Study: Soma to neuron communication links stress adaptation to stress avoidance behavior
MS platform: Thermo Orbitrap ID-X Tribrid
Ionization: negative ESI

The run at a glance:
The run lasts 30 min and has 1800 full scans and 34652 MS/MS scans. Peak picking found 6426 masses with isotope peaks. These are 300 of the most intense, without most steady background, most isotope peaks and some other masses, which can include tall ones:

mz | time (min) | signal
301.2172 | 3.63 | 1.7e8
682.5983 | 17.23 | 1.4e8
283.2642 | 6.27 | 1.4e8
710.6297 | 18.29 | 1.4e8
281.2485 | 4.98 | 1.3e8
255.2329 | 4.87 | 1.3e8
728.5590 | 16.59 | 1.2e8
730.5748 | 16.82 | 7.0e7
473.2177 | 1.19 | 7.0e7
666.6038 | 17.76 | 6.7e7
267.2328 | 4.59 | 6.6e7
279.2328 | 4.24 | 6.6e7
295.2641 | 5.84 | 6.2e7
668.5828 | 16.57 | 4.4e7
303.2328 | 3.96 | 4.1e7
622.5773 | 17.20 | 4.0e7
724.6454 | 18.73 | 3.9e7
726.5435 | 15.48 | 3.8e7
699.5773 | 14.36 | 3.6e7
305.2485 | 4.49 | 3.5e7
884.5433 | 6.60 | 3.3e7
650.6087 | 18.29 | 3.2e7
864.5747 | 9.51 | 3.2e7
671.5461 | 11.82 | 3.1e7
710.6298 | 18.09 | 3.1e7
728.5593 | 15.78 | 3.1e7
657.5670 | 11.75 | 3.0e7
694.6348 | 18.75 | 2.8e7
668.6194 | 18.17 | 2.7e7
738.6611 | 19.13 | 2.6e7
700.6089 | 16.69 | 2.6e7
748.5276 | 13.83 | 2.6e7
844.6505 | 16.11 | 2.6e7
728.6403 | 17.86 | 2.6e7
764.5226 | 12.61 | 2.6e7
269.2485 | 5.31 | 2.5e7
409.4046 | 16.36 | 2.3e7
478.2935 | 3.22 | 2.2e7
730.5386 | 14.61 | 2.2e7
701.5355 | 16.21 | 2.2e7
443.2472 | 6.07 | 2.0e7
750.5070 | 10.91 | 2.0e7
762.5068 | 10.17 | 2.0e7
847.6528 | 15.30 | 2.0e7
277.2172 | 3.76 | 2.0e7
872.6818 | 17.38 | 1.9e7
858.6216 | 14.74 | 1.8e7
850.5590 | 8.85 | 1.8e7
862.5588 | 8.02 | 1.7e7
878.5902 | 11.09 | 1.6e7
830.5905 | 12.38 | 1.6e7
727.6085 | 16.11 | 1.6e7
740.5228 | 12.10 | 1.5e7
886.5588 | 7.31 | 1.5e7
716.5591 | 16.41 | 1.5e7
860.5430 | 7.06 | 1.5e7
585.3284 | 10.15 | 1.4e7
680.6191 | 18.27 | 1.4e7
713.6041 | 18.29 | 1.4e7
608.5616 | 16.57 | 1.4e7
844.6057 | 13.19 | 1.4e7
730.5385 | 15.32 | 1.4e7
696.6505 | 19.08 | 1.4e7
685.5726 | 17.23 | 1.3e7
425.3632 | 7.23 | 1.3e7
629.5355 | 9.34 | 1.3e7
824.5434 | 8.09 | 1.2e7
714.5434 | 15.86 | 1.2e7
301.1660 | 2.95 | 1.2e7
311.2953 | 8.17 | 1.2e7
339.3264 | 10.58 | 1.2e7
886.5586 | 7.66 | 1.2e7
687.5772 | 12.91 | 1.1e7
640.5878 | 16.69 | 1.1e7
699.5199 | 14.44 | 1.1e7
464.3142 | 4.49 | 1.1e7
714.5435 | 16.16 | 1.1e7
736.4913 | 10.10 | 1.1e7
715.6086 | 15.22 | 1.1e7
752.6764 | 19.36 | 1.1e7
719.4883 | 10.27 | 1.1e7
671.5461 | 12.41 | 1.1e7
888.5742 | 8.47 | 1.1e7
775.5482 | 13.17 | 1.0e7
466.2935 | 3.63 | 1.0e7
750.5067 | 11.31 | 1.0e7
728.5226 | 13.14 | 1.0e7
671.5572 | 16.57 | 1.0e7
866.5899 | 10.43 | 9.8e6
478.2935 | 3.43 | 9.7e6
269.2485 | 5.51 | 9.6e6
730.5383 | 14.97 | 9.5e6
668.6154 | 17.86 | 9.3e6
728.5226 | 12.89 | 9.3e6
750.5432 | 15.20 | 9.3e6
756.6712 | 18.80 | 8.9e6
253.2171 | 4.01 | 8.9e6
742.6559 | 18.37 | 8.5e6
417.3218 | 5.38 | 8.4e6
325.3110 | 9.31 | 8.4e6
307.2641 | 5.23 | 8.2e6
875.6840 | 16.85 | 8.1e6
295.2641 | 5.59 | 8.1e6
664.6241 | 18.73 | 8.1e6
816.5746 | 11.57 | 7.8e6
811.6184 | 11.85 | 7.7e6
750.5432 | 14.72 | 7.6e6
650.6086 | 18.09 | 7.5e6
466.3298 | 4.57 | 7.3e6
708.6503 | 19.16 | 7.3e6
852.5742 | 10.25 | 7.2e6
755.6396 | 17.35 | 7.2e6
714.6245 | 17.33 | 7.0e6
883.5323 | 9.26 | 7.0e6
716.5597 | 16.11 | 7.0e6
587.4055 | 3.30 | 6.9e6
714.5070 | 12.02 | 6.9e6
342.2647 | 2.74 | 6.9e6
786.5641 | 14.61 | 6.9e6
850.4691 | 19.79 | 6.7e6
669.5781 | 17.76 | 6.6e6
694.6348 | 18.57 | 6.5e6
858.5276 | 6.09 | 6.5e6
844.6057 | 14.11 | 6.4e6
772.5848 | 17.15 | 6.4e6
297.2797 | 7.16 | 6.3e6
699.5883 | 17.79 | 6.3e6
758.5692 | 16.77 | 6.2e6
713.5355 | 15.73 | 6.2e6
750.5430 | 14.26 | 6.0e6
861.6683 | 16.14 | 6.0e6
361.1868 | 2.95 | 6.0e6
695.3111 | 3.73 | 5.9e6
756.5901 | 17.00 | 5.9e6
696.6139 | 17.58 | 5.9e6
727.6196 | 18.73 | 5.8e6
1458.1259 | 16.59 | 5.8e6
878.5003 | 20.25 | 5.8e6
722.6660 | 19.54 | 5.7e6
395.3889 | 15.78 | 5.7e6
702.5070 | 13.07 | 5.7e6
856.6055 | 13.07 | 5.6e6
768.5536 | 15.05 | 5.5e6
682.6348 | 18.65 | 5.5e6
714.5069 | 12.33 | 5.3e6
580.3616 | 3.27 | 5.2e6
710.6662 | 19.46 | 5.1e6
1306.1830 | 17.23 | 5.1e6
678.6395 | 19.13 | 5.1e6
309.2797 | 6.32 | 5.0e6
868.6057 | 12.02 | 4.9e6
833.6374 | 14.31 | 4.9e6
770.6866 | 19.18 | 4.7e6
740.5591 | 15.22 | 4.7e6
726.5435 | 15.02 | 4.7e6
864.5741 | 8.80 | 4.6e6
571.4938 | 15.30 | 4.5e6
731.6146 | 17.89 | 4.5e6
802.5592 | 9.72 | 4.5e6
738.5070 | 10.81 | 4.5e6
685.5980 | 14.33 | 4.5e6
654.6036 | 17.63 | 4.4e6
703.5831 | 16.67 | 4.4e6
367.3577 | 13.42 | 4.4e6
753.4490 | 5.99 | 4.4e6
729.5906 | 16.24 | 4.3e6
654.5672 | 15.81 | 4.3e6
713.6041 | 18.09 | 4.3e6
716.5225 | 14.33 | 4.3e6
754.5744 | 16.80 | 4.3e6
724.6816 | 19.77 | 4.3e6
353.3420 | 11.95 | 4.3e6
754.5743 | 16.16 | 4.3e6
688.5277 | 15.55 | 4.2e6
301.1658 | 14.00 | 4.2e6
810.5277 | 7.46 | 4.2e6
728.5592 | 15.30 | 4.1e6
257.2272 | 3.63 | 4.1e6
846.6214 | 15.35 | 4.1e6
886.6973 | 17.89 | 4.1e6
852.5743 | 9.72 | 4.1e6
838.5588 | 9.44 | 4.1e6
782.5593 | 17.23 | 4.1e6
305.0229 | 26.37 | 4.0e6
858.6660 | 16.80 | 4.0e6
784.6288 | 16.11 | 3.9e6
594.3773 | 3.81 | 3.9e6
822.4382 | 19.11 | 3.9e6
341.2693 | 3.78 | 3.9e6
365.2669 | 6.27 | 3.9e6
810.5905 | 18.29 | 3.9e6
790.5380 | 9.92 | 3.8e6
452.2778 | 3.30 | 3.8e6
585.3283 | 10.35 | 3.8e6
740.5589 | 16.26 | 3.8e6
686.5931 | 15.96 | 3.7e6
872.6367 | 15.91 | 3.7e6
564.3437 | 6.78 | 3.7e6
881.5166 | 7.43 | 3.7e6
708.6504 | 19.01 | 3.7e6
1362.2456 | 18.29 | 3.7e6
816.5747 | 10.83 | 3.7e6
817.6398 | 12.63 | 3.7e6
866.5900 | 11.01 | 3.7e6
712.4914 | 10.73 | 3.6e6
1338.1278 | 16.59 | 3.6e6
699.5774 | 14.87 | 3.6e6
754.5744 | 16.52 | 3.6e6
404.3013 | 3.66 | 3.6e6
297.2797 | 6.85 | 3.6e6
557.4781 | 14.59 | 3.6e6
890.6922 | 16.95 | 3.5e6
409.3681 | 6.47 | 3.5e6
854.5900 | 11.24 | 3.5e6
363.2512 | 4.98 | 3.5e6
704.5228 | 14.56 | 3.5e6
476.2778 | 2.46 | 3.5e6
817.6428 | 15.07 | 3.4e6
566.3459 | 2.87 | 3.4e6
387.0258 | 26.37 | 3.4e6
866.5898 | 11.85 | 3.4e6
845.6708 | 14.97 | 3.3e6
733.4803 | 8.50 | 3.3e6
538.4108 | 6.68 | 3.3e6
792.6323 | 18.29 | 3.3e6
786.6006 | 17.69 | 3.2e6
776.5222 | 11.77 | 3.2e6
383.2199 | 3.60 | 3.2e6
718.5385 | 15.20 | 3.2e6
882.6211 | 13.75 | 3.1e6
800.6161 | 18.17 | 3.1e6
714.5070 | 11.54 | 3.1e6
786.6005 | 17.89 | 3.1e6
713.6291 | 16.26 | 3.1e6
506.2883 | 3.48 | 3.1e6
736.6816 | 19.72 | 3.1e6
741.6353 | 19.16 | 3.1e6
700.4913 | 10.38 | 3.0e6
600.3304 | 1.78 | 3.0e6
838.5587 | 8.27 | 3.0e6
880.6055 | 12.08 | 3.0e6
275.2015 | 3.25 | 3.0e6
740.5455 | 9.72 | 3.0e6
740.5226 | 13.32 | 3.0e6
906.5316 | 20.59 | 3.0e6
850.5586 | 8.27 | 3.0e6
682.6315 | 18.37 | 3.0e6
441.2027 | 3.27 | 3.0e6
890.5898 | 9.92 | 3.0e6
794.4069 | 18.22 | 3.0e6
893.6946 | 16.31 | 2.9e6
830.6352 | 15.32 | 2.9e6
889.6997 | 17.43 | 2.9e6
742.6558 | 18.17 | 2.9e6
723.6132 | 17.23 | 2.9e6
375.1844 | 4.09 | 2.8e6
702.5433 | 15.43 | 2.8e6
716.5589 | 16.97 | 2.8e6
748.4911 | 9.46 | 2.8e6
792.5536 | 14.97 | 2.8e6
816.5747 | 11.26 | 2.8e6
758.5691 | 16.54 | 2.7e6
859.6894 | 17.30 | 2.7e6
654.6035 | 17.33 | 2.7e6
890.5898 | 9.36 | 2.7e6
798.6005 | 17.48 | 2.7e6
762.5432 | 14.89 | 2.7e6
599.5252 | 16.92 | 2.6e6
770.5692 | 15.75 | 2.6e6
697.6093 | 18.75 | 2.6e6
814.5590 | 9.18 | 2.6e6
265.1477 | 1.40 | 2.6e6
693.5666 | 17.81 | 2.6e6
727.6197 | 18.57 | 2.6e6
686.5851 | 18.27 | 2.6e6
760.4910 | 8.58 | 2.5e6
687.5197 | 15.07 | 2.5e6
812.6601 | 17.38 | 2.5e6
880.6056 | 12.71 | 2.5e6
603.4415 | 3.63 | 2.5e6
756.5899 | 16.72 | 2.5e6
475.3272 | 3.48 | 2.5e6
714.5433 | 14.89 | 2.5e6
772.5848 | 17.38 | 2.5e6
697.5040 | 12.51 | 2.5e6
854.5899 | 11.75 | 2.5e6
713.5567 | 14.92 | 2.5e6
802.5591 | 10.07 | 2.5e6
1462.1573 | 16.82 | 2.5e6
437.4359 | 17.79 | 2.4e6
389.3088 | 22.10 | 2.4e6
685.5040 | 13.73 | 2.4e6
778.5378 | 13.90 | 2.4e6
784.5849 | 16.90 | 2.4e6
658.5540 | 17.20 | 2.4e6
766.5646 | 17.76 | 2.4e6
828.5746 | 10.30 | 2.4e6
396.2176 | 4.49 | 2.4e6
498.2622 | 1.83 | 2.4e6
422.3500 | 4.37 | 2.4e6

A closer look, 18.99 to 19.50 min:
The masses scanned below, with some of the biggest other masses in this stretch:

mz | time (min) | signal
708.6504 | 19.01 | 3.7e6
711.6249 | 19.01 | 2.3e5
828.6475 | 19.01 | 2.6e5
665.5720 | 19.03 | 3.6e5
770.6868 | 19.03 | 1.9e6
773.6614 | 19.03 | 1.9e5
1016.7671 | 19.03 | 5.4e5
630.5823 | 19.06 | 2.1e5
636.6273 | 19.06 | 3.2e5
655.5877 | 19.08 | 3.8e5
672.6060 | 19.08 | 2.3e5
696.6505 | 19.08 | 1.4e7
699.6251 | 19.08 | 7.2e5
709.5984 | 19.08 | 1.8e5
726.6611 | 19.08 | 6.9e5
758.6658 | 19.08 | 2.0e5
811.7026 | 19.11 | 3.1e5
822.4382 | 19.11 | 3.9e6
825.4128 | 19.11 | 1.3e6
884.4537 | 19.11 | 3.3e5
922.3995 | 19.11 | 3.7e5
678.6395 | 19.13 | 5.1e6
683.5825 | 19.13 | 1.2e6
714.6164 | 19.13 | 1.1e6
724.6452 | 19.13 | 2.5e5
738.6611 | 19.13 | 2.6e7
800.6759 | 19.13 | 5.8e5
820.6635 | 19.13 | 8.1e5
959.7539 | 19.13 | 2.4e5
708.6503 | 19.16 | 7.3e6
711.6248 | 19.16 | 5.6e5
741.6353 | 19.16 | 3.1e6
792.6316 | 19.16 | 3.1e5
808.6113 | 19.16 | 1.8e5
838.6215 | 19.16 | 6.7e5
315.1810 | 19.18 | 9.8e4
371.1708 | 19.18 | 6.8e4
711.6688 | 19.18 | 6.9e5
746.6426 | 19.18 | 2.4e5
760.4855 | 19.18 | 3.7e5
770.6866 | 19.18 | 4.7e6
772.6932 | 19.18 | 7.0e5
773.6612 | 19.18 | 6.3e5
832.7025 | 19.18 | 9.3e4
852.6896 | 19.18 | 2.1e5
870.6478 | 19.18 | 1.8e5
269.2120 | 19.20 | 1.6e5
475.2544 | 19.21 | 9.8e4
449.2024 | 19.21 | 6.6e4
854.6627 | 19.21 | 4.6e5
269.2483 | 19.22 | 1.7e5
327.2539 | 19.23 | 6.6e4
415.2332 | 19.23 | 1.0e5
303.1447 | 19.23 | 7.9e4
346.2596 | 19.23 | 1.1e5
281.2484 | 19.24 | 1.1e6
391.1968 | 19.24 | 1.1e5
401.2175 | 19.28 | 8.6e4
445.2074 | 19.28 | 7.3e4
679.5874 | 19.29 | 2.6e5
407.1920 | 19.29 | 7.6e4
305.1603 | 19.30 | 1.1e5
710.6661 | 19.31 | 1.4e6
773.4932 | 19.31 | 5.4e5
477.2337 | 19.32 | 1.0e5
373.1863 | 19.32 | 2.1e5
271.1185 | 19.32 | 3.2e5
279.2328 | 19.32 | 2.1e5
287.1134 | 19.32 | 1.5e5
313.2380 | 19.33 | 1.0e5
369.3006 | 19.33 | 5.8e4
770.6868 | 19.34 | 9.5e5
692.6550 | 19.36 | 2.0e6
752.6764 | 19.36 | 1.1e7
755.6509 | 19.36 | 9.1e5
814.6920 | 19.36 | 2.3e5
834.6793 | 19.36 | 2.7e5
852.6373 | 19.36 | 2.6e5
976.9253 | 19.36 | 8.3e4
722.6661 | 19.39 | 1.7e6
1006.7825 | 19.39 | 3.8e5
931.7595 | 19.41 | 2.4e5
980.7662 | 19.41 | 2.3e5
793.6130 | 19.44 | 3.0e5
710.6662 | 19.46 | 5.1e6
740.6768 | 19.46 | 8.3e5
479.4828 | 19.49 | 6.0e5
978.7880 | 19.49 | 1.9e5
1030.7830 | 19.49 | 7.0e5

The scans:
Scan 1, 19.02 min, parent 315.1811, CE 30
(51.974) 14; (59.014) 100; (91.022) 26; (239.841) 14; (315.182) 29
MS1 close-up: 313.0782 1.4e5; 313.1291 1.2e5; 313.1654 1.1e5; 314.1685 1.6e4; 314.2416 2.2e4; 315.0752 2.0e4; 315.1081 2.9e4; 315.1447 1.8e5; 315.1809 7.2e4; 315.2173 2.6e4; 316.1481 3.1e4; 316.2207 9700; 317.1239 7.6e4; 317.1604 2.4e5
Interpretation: The ion is C16H27O6-. This scan alone may not settle the call. The spectrum may be mixed.
Annotated peaks:
59.014 C2H3O2-
315.182 C16H27O6- precursor

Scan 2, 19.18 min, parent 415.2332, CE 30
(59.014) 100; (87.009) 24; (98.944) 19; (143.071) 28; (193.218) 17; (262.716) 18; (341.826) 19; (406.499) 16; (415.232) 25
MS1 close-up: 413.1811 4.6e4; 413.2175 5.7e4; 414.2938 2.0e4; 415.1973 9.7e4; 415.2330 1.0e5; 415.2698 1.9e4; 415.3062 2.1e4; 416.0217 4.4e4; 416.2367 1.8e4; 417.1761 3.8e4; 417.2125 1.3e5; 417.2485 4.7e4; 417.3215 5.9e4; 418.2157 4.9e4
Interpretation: The ion is C21H35O8-. This scan alone may not settle the call. The spectrum may be mixed.
Annotated peaks:
59.014 C2H3O2-
87.009 C3H3O3-
143.071 C7H11O3-
415.232 C21H35O8- precursor

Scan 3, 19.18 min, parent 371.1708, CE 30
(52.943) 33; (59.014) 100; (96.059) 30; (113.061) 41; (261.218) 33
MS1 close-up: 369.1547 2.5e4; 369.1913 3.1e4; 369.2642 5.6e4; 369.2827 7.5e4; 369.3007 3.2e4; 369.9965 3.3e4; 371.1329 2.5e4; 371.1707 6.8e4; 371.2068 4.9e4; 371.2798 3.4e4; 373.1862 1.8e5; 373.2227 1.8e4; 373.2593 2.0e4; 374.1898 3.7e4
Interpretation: Ion formula probably C18H27O8-. The spectrum may be mixed.
Annotated peaks:
59.014 C2H3O2-
113.061 C6H9O2-

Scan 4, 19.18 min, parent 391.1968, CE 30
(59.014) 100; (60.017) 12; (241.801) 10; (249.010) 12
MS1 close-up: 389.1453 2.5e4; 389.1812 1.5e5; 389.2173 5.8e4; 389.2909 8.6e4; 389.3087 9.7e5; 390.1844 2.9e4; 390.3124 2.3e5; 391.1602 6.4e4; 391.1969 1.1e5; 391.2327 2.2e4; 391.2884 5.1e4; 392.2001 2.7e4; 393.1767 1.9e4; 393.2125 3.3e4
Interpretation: Ion formula probably C18H31O9-. The spectrum may be mixed.
Annotated peaks:
59.014 C2H3O2-

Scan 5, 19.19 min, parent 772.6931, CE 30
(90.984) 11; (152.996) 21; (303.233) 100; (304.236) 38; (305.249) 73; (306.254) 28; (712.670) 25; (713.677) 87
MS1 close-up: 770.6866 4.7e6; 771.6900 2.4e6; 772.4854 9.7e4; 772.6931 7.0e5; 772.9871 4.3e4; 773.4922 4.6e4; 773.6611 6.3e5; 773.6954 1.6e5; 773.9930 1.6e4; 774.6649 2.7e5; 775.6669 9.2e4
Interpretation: Ion formula probably C46H92NO7-. What was isolated is the M+2 isotope of that ion.

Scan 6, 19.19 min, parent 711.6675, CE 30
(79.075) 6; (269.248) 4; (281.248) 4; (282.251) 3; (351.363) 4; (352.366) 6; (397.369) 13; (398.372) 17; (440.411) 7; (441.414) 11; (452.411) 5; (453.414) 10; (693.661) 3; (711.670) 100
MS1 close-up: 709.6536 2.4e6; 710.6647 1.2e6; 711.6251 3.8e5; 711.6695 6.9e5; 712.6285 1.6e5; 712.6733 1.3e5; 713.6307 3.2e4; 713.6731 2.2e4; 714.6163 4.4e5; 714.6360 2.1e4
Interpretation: The ion is C44H88NO5-. What was isolated is the M+1 isotope of that ion.

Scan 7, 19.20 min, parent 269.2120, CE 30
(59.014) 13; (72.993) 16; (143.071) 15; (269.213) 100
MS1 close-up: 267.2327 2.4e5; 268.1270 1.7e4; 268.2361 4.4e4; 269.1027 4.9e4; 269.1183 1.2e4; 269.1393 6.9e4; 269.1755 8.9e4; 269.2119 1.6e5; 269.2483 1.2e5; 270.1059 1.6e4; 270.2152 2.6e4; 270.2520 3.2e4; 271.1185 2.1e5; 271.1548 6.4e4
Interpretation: The ion is C16H29O3-.
Annotated peaks:
59.014 C2H3O2-
72.993 C2HO3- (C14H28 lost)
143.071 C7H11O3- (C9H18 lost)
269.213 C16H29O3- precursor

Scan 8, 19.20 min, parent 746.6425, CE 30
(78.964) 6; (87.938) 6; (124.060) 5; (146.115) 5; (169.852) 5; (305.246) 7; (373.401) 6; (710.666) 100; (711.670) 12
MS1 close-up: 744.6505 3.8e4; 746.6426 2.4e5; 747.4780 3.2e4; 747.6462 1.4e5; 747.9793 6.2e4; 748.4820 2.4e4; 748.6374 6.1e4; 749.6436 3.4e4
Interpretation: Tentatively the lipid Cer 44:0;O4 (C44H89NO5, [M+Cl]-). This scan alone may not settle the call.
Annotated peaks:
710.666 C44H88NO5- (HCl lost)

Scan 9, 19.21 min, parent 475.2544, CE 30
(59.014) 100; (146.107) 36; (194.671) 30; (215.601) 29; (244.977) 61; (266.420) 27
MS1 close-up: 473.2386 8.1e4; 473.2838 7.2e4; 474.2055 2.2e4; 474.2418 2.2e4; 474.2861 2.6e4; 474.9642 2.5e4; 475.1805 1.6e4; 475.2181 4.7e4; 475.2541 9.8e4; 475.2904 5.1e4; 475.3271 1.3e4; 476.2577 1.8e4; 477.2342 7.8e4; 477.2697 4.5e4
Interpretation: Ion formula probably C23H39O10-. This ion alone may not settle the call. Some main peaks are unassigned, so the spectrum may be mixed. The spectrum may be mixed.

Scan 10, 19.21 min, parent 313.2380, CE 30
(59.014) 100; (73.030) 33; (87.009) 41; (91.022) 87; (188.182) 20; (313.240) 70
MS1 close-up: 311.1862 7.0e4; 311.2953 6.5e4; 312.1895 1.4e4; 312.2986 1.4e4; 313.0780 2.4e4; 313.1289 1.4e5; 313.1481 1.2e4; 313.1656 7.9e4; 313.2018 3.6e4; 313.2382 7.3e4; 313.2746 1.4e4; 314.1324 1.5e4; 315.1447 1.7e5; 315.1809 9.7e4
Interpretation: The ion is C18H33O4-.
Annotated peaks:
59.014 C2H3O2-
73.030 C3H5O2-
87.009 C3H3O3-
313.240 C18H33O4- precursor

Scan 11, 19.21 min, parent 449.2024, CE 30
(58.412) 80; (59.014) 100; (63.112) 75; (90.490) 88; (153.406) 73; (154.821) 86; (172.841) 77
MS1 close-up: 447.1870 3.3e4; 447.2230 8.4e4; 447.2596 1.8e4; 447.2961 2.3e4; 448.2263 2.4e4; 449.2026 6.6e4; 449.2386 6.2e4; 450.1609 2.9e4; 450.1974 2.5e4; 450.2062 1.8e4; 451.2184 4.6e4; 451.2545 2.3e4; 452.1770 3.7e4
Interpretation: Ion formula probably C20H33O11-. This ion alone may not settle the call. Some main peaks are unassigned, so the spectrum may be mixed.

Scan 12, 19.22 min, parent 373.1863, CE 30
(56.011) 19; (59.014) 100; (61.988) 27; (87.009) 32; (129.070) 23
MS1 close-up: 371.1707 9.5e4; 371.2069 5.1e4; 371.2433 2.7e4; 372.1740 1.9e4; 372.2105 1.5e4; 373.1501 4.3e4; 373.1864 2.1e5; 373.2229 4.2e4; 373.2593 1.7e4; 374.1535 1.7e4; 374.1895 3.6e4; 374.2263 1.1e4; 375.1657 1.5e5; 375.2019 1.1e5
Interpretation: The ion is C18H29O8-.
Annotated peaks:
59.014 C2H3O2-
87.009 C3H3O3-
129.070 C10H9-

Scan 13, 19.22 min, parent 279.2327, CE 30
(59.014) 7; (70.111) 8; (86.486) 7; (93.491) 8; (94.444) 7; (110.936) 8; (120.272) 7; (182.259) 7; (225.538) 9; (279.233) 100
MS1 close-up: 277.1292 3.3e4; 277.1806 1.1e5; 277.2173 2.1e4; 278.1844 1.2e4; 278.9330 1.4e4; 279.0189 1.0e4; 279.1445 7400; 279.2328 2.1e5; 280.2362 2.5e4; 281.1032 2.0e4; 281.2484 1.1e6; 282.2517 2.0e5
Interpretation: Ion formula probably C18H31O2-. This ion alone may not settle the call.

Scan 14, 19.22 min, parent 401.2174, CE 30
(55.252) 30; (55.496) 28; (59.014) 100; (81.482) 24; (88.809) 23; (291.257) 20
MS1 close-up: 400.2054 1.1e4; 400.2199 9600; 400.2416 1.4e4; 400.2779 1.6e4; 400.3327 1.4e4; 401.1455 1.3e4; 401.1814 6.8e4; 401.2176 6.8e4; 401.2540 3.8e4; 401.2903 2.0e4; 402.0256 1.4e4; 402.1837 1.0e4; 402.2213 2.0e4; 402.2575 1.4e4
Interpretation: The ion is C20H33O8-. This scan alone may not settle the call. Some main peaks are unassigned, so the spectrum may be mixed. The spectrum may be mixed.

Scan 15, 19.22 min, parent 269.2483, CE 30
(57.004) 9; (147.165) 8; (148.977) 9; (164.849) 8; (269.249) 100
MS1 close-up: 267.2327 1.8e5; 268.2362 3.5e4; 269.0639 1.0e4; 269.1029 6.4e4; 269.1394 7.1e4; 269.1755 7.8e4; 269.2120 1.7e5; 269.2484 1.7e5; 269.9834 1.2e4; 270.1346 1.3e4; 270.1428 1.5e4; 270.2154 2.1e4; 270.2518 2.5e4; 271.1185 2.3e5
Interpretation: Ion formula probably C17H33O2-. May be an in-source fragment. The spectrum may be mixed.

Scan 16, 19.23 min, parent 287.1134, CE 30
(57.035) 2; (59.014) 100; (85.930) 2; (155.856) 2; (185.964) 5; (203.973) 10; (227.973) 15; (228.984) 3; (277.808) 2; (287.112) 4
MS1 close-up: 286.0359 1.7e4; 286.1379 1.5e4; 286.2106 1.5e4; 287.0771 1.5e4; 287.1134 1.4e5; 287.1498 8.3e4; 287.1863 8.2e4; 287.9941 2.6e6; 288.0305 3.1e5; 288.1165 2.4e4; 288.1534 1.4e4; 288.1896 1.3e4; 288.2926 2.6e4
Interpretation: Ion formula probably C13H19O7-. The spectrum may be mixed.
Annotated peaks:
59.014 C2H3O2-
287.112 C13H19O7- precursor

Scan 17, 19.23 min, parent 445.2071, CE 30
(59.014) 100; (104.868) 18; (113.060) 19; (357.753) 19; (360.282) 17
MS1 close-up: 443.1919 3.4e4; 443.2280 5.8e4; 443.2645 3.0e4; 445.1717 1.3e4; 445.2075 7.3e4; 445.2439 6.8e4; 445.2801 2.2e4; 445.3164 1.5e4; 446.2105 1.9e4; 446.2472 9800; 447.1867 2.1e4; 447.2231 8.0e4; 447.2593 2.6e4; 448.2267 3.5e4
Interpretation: Ion formula probably C21H33O10-. This ion alone may not settle the call. The spectrum may be mixed.
Annotated peaks:
59.014 C2H3O2-

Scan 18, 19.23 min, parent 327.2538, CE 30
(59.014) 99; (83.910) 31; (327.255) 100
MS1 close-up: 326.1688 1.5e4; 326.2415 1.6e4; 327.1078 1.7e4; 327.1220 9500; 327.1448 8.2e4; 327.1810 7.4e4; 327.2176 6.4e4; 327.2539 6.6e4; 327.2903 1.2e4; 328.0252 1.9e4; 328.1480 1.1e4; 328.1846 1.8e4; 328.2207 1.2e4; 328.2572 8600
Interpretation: The ion is C19H35O4-. This scan alone may not settle the call. The spectrum may be mixed.
Annotated peaks:
59.014 C2H3O2-
327.255 C19H35O4- precursor

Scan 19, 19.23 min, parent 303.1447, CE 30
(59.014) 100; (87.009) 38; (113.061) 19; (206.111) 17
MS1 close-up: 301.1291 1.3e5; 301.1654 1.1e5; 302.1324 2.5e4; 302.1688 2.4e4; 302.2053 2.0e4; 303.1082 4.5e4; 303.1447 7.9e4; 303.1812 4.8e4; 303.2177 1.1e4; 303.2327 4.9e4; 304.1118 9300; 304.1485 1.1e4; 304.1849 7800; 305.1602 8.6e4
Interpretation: Ion formula probably C14H23O7-. The spectrum may be mixed.
Annotated peaks:
59.014 C2H3O2-
87.009 C3H3O3-
113.061 C6H9O2- (C8H14O5 lost)

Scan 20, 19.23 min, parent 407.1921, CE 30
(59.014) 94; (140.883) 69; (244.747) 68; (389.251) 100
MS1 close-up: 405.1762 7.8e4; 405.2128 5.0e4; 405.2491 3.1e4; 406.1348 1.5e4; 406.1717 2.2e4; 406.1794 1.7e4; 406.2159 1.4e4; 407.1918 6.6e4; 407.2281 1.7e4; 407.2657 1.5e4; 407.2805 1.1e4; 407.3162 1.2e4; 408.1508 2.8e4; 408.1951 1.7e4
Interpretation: Ion formula probably C18H31O10-. This ion alone may not settle the call. Some main peaks are unassigned, so the spectrum may be mixed.

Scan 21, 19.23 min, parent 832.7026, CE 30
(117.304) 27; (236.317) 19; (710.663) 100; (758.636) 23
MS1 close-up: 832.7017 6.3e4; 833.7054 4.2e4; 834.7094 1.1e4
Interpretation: Ion formula probably C51H94NO7-. This scan alone may not settle the call.

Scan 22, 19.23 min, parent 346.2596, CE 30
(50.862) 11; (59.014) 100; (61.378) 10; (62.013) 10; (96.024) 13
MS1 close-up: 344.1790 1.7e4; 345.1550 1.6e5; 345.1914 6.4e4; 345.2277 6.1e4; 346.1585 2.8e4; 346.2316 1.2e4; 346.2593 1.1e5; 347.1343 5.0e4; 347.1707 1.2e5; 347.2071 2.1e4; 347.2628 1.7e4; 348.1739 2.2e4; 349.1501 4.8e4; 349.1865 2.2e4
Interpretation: The ion is C18H36NO5-.
Annotated peaks:
59.014 C2H3O2-

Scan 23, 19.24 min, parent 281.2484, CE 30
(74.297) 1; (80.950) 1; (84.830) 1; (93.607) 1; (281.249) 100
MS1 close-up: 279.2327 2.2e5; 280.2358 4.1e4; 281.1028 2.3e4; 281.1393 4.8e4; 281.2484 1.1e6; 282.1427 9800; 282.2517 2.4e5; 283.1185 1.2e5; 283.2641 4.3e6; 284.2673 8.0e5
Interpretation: Ion formula probably C18H33O2-. This scan alone may not settle the call.

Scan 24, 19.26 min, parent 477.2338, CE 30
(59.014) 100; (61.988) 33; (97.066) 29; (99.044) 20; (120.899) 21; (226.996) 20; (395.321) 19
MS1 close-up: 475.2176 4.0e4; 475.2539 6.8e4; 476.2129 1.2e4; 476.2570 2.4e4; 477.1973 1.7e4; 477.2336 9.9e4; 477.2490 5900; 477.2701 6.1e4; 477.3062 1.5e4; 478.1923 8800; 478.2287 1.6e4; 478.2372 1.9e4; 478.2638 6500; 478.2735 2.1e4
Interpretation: Ion formula probably C22H37O11-. This scan alone may not settle the call.
Annotated peaks:
59.014 C2H3O2-
97.066 C6H9O-
99.044 C5H7O2-

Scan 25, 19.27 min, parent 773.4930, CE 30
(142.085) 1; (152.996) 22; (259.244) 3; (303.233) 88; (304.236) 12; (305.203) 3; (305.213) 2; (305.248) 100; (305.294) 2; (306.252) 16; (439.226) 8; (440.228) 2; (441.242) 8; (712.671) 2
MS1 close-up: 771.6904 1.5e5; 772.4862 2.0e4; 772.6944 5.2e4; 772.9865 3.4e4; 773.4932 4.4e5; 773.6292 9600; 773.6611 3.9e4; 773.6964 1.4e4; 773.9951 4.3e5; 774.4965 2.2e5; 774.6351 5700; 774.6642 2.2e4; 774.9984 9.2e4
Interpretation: Reads as multiply charged ion. This ion alone may not settle the call. The spectrum may be mixed.

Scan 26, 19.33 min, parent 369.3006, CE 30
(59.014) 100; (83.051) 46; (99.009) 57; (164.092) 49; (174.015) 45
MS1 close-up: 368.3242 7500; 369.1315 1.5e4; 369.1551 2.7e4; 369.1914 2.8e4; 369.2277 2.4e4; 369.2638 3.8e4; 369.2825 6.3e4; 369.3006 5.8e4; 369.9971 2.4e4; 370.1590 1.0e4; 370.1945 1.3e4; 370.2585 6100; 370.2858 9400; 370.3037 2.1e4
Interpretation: The ion is C22H41O4-.
Ranked candidates for C22H42O4 [M-H]-:
Di(2-ethylhexyl) adipate, CCCCC(CC)COC(=O)CCCCC(=O)OCC(CC)CCCC: 26%
Dioctyl adipate, CCCCCCCCOC(=O)CCCCC(=O)OCCCCCCCC: 3%
none of these: 71%
Annotated peaks:
59.014 C2H3O2-
83.051 C5H7O-
99.009 C4H3O3-

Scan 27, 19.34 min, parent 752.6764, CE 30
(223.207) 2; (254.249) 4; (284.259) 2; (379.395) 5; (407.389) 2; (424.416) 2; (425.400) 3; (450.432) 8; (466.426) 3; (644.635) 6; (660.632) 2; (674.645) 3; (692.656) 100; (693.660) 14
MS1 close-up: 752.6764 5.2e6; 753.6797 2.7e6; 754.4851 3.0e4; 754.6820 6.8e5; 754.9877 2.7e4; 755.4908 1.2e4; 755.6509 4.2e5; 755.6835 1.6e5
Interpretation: C46H90NO6-; most likely C44H87NO4 as [M+CH3COO]-. No structure assigned. Likely class: Sphingolipids.
Annotated peaks:
254.249 C16H32NO-
379.395 C26H51O-
450.432 C29H56NO2-
644.635 C43H82NO2- (C3H8O4 lost)
692.656 C44H86NO4- (C2H4O2 lost)

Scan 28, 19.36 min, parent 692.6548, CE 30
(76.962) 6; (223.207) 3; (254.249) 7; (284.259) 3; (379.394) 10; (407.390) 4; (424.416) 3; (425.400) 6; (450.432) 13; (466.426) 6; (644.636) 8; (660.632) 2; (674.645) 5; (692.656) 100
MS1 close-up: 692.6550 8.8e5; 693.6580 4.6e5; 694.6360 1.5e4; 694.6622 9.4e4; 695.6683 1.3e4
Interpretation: Appears at about the same time as scan 27, and together they fit one molecule, C44H87NO4, as [M+CH3COO]- there and [M-H]- here. That would make the ion C44H86NO4-.
Annotated peaks:
223.207 C15H27O-
254.249 C16H32NO-
284.259 C17H34NO2-
379.394 C26H51O-
407.390 C27H51O2-
424.416 C27H54NO2-
425.400 C27H53O3-
450.432 C29H56NO2-
466.426 C29H56NO3-
644.636 C43H82NO2- (CH4O2 lost)
674.645 C44H84NO3- (H2O lost)
692.656 C44H86NO4- precursor

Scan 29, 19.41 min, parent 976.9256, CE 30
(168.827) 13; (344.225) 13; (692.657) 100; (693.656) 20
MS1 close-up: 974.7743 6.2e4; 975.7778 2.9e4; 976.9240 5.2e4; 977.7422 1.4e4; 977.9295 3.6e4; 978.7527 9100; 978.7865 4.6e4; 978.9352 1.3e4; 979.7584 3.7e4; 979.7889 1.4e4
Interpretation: Ion formula probably C62H122NO6-.
Annotated peaks:
692.657 C44H86NO4-

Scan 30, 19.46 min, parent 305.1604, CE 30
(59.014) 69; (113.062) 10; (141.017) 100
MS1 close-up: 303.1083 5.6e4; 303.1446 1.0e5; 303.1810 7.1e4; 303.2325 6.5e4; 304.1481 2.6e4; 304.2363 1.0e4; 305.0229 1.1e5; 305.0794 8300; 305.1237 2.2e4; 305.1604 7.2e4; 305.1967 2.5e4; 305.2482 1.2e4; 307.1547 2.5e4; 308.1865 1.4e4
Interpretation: Ion formula probably C14H25O7-. This scan alone may not settle the call. Some main peaks are unassigned, so the spectrum may be mixed. The spectrum may be mixed.

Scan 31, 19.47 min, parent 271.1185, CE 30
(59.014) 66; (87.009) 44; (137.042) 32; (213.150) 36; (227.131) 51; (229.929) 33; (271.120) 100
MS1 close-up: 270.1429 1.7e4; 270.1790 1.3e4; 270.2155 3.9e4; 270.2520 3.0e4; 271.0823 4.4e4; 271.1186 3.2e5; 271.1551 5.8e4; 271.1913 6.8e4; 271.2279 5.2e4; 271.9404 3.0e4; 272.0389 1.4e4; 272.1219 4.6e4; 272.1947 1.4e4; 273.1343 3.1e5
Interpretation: The ion is C13H19O6-. This scan alone may not settle the call.

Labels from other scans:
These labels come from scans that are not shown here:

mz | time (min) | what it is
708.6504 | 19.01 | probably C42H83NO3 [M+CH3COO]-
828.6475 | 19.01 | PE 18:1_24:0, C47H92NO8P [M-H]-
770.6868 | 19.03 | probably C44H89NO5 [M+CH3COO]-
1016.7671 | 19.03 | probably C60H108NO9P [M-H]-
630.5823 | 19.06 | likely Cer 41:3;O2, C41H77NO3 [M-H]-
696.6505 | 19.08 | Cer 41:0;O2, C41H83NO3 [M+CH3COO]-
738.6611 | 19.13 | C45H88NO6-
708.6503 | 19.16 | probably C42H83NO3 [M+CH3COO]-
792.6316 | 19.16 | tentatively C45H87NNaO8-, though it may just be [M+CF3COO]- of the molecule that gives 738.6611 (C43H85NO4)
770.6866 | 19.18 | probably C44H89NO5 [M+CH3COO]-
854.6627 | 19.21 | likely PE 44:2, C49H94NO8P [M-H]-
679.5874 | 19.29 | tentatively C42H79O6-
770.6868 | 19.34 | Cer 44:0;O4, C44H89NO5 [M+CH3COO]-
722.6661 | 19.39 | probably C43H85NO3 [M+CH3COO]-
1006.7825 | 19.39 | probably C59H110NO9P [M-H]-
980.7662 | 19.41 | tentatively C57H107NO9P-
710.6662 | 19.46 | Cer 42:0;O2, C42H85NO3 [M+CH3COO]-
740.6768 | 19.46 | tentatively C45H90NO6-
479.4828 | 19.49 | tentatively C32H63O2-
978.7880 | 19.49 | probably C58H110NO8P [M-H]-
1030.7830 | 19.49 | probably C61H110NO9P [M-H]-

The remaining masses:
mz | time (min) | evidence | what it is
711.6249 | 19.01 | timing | probably [M+NO3]- of the molecule that gives 708.6504 (C42H83NO3)
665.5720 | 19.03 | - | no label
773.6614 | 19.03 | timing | probably [M+NO3]- of the molecule that gives 770.6868 (C44H89NO5)
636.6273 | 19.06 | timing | probably [M-H]- of the molecule that gives 696.6505 (Cer 41:0;O2)
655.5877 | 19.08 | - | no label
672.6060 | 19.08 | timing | probably [M+Cl]- of the molecule that gives 696.6505 (Cer 41:0;O2)
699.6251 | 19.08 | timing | probably [M+NO3]- of the molecule that gives 696.6505 (Cer 41:0;O2)
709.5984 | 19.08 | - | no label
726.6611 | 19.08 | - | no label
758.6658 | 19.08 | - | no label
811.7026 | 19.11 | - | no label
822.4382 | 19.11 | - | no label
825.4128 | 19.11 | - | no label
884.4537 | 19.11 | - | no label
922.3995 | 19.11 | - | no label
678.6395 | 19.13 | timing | probably [M-H]- of the molecule that gives 738.6611 (C43H85NO4)
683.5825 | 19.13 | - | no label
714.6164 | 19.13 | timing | probably [M+Cl]- of the molecule that gives 738.6611 (C43H85NO4)
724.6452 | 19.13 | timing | probably [M+HCOO]- of the molecule that gives 738.6611 (C43H85NO4)
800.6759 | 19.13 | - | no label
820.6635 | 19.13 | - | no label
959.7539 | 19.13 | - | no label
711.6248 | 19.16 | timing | probably [M+NO3]- of the molecule that gives 708.6503 (C42H83NO3)
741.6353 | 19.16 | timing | probably [M+NO3]- of the molecule that gives 738.6611 (C43H85NO4)
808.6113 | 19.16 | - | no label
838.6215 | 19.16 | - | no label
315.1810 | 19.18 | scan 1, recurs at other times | probably C16H27O6- (the spectrum may be mixed) (perhaps background, or a peak's tail)
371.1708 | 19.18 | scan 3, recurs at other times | tentatively C18H27O8- (the spectrum may be mixed) (perhaps background, or a peak's tail)
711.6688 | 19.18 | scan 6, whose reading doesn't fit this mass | no label
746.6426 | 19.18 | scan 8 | tentatively Cer 44:0;O4, C44H89NO5 [M+Cl]-
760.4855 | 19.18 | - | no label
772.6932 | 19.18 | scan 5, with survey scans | probably an isotope peak of 770.6866
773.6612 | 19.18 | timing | probably [M+NO3]- of the molecule that gives 746.6426 (tentatively Cer 44:0;O4)
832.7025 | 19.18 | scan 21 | tentatively C51H94NO7-
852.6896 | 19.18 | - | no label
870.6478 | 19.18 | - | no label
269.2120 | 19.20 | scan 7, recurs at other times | C16H29O3- (perhaps background, or a peak's tail)
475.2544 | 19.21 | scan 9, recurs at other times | tentatively C23H39O10- (the spectrum may be mixed) (perhaps background, or a peak's tail)
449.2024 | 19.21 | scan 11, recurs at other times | tentatively C20H33O11- (the spectrum may be mixed) (perhaps background, or a peak's tail)
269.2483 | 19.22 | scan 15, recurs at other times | tentatively C17H33O2- (the spectrum may be mixed) (perhaps background, or a peak's tail)
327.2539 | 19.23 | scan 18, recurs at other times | probably C19H35O4- (the spectrum may be mixed) (perhaps background, or a peak's tail)
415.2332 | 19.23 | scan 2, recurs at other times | probably C21H35O8- (the spectrum may be mixed) (perhaps background, or a peak's tail)
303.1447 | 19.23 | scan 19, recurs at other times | tentatively C14H23O7- (the spectrum may be mixed) (perhaps background, or a peak's tail)
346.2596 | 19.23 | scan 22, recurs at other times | C18H36NO5- (perhaps background, or a peak's tail)
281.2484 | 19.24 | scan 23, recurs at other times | tentatively C18H33O2- (perhaps background, or a peak's tail)
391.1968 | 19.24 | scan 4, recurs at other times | tentatively C18H31O9- (the spectrum may be mixed) (perhaps background, or a peak's tail)
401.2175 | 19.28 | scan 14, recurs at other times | probably C20H33O8- (the spectrum may be mixed) (perhaps background, or a peak's tail)
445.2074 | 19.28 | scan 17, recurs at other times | tentatively C21H33O10- (the spectrum may be mixed) (perhaps background, or a peak's tail)
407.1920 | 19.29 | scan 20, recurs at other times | tentatively C18H31O10- (the spectrum may be mixed) (perhaps background, or a peak's tail)
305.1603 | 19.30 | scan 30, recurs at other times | tentatively C14H25O7- (the spectrum may be mixed) (perhaps background, or a peak's tail)
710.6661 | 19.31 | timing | probably [M-H]- of the molecule that gives 770.6868 (Cer 44:0;O4)
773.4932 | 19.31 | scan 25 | probably a multiply charged ion
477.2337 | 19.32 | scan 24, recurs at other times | tentatively C22H37O11- (perhaps background, or a peak's tail)
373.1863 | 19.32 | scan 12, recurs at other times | C18H29O8- (perhaps background, or a peak's tail)
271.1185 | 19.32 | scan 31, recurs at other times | probably C13H19O6- (perhaps background, or a peak's tail)
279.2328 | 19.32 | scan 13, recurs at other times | tentatively C18H31O2- (perhaps background, or a peak's tail)
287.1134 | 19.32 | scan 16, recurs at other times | tentatively C13H19O7- (the spectrum may be mixed) (perhaps background, or a peak's tail)
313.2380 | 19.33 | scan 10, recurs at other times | C18H33O4- (perhaps background, or a peak's tail)
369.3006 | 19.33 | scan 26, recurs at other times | C22H41O4- (perhaps background, or a peak's tail)
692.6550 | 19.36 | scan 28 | C44H86NO4-
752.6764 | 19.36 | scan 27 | probably C44H87NO4 [M+CH3COO]-
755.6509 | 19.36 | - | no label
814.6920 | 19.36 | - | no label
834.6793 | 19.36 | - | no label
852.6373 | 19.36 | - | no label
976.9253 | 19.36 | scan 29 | tentatively C62H122NO6-
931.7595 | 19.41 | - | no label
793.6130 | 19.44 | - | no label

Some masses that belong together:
- At 19.01 min, 2 masses probably come from one molecule, C42H83NO3: 708.6504 [M+CH3COO]- and 711.6249 [M+NO3]-.
- At 19.03 min, 2 masses probably come from one molecule, C44H89NO5: 770.6868 [M+CH3COO]- and 773.6614 [M+NO3]-.
- At 19.08 min, 4 masses probably come from one molecule, Cer 41:0;O2 (C41H83NO3): 696.6505 [M+CH3COO]-, 636.6273 [M-H]-, 672.6060 [M+Cl]- and 699.6251 [M+NO3]-.
- At 19.13 min, 5 masses probably come from one molecule, C43H85NO4: 738.6611 [M+CH3COO]-, 678.6395 [M-H]-, 724.6452 [M+HCOO]-, 714.6164 [M+Cl]- and 741.6353 [M+NO3]-.
- At 19.16 min, 2 masses probably come from one molecule, C42H83NO3: 708.6503 [M+CH3COO]- and 711.6248 [M+NO3]-.
- At 19.18 min, 2 masses probably come from one molecule, tentatively Cer 44:0;O4 (C44H89NO5): 746.6426 [M+Cl]- and 773.6612 [M+NO3]-.
- At 19.34 min, 2 masses probably come from one molecule, Cer 44:0;O4 (C44H89NO5): 770.6868 [M+CH3COO]- and 710.6661 [M-H]-.